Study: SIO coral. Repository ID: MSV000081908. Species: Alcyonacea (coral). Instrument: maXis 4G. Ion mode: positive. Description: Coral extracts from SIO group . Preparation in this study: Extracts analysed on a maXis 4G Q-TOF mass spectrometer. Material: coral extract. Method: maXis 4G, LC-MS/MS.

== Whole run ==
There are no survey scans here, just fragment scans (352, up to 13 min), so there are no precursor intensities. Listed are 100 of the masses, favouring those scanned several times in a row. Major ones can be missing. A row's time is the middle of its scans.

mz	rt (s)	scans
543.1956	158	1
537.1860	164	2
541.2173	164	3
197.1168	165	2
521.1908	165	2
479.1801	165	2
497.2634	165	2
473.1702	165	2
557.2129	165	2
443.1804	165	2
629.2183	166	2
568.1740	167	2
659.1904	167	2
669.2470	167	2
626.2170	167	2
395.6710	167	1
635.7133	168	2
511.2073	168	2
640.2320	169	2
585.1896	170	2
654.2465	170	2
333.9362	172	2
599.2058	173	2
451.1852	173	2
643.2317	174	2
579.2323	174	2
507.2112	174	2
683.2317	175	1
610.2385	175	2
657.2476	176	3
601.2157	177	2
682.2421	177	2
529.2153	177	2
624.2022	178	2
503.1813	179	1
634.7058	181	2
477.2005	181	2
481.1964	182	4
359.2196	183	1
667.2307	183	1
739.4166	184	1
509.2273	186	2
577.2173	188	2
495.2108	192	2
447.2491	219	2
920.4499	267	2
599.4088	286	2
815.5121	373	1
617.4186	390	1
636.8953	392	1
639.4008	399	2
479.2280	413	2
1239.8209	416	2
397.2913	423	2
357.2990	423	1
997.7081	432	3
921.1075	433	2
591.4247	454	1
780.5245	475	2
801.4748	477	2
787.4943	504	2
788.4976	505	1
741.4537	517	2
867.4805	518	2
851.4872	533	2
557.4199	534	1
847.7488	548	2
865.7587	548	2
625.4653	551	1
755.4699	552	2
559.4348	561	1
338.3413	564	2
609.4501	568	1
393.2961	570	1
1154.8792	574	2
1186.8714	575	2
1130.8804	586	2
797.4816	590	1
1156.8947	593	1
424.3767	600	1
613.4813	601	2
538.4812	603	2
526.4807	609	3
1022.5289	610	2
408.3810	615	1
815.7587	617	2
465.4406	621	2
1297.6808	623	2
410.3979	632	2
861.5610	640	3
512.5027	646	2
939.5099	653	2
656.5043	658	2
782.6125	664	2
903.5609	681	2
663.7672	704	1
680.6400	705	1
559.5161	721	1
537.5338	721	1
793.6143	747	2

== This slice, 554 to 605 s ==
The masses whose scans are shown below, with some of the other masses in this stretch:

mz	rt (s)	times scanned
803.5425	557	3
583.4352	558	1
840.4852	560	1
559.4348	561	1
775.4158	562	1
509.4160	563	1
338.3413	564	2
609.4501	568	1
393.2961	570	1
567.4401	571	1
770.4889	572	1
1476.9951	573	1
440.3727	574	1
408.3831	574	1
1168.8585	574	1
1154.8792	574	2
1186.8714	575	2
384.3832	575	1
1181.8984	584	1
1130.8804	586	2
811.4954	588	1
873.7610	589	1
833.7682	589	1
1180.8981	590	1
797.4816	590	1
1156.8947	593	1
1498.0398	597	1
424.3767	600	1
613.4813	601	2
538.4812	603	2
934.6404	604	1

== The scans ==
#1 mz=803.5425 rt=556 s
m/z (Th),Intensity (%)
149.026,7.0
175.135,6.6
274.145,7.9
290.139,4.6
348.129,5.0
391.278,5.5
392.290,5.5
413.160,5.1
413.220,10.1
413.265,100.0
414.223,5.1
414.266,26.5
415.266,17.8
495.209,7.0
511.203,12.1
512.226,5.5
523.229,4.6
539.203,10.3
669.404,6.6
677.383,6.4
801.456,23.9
Composition C48H76NaO8+; not identified further. Likely class: Steroids and steroid derivatives.
Peak formulas, by exact mass: 413.160 = C23H25O7+ | 413.265 = C24H38NaO4+ | 523.229 = C28H36NaO8+

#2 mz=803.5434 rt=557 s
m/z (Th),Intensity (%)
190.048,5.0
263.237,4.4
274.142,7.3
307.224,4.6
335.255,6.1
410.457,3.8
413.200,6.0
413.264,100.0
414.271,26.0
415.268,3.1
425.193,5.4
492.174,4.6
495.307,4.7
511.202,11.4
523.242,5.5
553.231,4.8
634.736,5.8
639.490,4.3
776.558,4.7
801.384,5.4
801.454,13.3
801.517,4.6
Composition C48H76NaO8+; not identified further.
Peak formulas, by exact mass: 263.237 = C18H31O+ | 307.224 = C17H32NaO3+ | 335.255 = C19H36NaO3+ | 413.264 = C24H38NaO4+ | 414.271 = C24H39NaO4+•

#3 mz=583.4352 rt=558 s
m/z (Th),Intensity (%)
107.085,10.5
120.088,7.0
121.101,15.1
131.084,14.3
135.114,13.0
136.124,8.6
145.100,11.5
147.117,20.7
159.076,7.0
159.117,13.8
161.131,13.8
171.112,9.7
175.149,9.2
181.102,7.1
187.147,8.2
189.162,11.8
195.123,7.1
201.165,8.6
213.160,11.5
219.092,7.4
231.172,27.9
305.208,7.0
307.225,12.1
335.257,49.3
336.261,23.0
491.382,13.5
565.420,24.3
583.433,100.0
Ion formula probably C37H59O5+.

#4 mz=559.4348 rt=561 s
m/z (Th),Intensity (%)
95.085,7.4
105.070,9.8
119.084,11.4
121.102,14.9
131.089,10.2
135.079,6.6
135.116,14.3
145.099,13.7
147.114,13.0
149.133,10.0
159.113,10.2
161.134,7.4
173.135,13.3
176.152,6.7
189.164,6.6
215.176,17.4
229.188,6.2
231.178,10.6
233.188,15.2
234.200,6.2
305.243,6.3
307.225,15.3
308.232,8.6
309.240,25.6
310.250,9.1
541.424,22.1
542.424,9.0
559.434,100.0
Composition C35H59O5+; not identified further.

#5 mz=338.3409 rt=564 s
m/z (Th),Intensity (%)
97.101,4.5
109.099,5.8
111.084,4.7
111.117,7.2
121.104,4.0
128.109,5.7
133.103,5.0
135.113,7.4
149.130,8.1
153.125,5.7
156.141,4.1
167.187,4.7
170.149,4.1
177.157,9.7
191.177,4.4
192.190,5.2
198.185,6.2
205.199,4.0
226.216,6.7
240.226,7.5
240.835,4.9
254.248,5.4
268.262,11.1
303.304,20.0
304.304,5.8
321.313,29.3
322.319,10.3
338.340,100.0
Likely the lipid FA 22:1 amide (C22H43NO, [M+H]+).

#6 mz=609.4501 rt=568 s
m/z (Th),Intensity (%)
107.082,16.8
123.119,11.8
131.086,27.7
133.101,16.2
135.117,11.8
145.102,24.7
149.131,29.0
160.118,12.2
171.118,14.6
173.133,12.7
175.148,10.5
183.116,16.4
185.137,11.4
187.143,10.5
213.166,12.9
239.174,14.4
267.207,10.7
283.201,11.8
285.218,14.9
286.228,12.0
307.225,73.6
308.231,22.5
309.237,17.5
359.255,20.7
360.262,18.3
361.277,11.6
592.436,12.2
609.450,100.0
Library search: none. No formula scored well. Low-mass fragments fit 173.133 C13H17+, 135.117 C10H15+, 133.101 C10H13+.

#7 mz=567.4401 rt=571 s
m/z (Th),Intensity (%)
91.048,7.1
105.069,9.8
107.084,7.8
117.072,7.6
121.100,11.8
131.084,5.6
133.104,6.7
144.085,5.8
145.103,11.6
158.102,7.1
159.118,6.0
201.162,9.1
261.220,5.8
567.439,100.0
Ion formula probably C37H59O4+. This ion alone may not settle the call.

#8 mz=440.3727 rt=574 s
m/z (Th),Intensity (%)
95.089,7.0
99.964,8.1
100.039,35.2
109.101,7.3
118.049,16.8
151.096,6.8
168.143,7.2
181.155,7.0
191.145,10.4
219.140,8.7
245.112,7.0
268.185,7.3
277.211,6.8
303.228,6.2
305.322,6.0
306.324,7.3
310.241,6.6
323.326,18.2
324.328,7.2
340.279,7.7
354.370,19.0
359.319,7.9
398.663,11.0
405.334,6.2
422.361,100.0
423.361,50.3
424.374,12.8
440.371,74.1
Composition C26H50NO4+; not identified further.
Peak formulas, by exact mass: 100.039 = C4H6NO2+ | 109.101 = C8H13+ | 118.049 = C4H8NO3+ | 151.096 = C6H15O4+ | 354.370 = C23H48NO+ loss of C3H2O3 | 405.334 = C26H45O3+ loss of H2O + NH3 | 422.361 = C26H48NO3+ loss of H2O | 440.371 = C26H50NO4+ (precursor)

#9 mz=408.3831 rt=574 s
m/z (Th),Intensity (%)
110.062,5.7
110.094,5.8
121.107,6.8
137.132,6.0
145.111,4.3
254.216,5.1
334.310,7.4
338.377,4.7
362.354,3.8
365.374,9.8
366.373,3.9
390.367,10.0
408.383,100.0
Ion formula probably C26H50NO2+.

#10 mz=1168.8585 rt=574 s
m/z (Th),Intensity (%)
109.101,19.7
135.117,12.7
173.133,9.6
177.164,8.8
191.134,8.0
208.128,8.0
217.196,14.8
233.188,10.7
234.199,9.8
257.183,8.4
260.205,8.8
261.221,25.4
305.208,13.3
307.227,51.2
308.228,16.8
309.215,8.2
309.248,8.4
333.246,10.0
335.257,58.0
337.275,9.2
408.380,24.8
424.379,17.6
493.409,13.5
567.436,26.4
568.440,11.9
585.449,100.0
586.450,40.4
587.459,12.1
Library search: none. No formula scored well. Low-mass fragments fit 173.133 C13H17+, 135.117 C10H15+, 109.101 C8H13+.

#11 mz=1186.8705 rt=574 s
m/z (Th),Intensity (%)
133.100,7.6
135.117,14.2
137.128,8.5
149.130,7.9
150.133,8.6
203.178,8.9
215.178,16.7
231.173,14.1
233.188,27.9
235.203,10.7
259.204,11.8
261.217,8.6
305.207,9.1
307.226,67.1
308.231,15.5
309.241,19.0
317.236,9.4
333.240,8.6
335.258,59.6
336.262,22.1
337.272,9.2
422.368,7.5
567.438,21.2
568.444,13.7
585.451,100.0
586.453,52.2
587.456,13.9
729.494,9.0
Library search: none. No formula scored well. Low-mass fragments fit 133.100 C10H13+.

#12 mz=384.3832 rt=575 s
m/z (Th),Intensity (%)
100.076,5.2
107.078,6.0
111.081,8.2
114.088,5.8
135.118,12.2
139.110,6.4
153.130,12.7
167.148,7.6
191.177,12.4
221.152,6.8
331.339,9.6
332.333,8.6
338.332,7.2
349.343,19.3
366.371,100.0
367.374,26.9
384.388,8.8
Composition C24H50NO2+; not identified further.
Peak formulas, by exact mass: 100.076 = C5H10NO+ | 111.081 = C7H11O+ | 139.110 = C9H15O+ | 366.371 = C24H48NO+ loss of H2O

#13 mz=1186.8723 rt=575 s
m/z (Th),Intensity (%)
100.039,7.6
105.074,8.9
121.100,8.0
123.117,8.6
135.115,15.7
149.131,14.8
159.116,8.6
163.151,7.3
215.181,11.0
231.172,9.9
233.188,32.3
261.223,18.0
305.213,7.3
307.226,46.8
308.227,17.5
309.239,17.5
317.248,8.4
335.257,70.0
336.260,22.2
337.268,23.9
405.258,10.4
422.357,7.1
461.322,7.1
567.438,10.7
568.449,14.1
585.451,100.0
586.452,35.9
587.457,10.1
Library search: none. No formula scored well. Low-mass fragments fit 159.116 C12H15+, 123.117 C9H15+, 121.100 C9H13+, 100.039 C4H6NO2+.

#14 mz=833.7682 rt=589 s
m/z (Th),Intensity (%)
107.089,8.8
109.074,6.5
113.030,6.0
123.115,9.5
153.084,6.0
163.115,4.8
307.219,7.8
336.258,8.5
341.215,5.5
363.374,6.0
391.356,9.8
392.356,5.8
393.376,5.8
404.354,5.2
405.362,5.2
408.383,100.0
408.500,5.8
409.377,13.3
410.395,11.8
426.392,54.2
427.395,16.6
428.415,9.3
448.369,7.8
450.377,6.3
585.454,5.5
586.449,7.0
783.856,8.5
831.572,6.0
Ion formula probably C52H101N2O5+.
Peak formulas, by exact mass: 363.374 = C24H47N2+ | 391.356 = C26H47O2+ | 408.383 = C26H50NO2+ | 409.377 = C25H49N2O2+ | 426.392 = C26H52NO3+

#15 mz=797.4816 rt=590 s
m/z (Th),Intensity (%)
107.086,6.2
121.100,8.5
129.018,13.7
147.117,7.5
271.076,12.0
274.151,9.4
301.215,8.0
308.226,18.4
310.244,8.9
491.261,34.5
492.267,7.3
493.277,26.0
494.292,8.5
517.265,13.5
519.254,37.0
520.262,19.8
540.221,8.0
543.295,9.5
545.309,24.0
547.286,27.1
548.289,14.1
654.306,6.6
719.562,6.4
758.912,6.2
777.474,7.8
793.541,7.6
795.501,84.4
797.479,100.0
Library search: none. No formula scored well. Low-mass fragments fit 107.086 C8H11+.

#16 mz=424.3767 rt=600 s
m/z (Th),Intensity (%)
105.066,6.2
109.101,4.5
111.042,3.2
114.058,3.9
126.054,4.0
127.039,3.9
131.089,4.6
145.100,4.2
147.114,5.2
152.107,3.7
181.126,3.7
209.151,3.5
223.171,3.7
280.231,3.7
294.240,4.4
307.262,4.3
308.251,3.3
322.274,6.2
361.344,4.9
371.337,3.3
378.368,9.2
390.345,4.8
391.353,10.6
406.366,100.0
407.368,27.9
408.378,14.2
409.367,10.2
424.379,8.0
Ion formula probably C26H50NO3+.
Peak formulas, by exact mass: 109.101 = C8H13+ | 145.100 = C11H13+ | 307.262 = C20H35O2+ loss of C6H15NO | 322.274 = C20H36NO2+ loss of C6H14O | 361.344 = C25H45O+ loss of CH5NO2 | 406.366 = C26H48NO2+ loss of H2O | 424.379 = C26H50NO3+ (precursor)

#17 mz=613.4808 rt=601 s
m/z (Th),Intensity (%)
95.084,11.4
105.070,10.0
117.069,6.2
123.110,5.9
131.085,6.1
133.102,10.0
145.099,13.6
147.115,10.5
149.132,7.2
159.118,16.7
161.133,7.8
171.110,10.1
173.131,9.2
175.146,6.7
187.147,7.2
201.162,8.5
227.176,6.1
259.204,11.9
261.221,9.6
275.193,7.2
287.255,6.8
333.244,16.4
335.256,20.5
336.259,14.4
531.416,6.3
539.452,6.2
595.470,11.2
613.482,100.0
Ion C39H65O5+, likely [M+H]+ of C39H64O5; structure open.

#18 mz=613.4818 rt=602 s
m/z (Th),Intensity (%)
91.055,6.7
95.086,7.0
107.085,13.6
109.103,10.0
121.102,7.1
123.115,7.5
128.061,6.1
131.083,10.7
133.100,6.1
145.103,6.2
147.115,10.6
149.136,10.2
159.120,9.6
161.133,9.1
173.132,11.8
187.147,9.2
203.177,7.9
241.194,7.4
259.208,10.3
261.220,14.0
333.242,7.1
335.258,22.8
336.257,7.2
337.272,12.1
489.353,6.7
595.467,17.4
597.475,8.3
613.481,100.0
Ion formula probably C39H65O5+.

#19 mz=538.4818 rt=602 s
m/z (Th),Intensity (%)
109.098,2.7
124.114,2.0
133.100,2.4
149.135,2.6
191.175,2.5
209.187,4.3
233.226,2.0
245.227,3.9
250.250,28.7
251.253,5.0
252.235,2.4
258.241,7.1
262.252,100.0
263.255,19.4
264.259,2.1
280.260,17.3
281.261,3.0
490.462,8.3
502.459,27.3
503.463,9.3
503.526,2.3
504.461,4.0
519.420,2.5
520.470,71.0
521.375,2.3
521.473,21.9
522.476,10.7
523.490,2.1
Composition C33H64NO4+; not identified further.
Peak formulas, by exact mass: 258.241 = C15H32NO2+ | 262.252 = C18H32N+ | 490.462 = C32H60NO2+ loss of CH4O2 | 502.459 = C33H60NO2+ loss of 2 H2O | 520.470 = C33H62NO3+ loss of H2O

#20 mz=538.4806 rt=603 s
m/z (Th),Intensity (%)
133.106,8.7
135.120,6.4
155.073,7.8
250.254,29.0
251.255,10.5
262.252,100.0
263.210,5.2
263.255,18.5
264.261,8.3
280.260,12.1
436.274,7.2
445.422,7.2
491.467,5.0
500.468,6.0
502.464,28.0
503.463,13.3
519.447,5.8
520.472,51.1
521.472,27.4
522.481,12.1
Composition C33H64NO4+; not identified further.
Peak formulas, by exact mass: 262.252 = C18H32N+ | 445.422 = C27H57O4+ loss of C6H7N | 500.468 = C30H62NO4+ loss of C3H2 | 520.472 = C33H62NO3+ loss of H2O

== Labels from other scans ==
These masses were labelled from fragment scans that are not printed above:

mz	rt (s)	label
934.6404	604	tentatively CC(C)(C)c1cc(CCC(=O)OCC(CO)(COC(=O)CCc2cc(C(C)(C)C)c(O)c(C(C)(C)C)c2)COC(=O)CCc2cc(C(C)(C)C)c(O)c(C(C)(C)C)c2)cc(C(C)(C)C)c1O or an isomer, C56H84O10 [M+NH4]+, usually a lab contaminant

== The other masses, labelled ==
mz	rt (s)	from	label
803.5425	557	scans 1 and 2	C48H76NaO8+
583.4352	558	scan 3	tentatively C37H59O5+
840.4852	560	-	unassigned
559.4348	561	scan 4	probably C35H59O5+
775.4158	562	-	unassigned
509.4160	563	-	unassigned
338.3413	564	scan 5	likely FA 22:1 amide, C22H43NO [M+H]+, usually a lab contaminant
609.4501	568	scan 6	unassigned
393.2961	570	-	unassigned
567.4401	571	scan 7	tentatively C37H59O4+
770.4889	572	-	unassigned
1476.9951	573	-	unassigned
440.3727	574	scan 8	C26H50NO4+
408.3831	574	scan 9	tentatively C26H50NO2+
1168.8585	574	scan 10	unassigned
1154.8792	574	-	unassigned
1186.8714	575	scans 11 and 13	unassigned
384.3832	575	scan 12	C24H50NO2+
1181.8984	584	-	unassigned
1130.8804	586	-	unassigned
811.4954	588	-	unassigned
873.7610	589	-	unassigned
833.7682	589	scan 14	tentatively C52H101N2O5+
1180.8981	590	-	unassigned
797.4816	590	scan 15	unassigned
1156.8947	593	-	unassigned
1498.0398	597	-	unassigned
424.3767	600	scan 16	tentatively C26H50NO3+
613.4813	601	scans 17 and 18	probably C39H64O5 [M+H]+
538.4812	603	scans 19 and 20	C33H64NO4+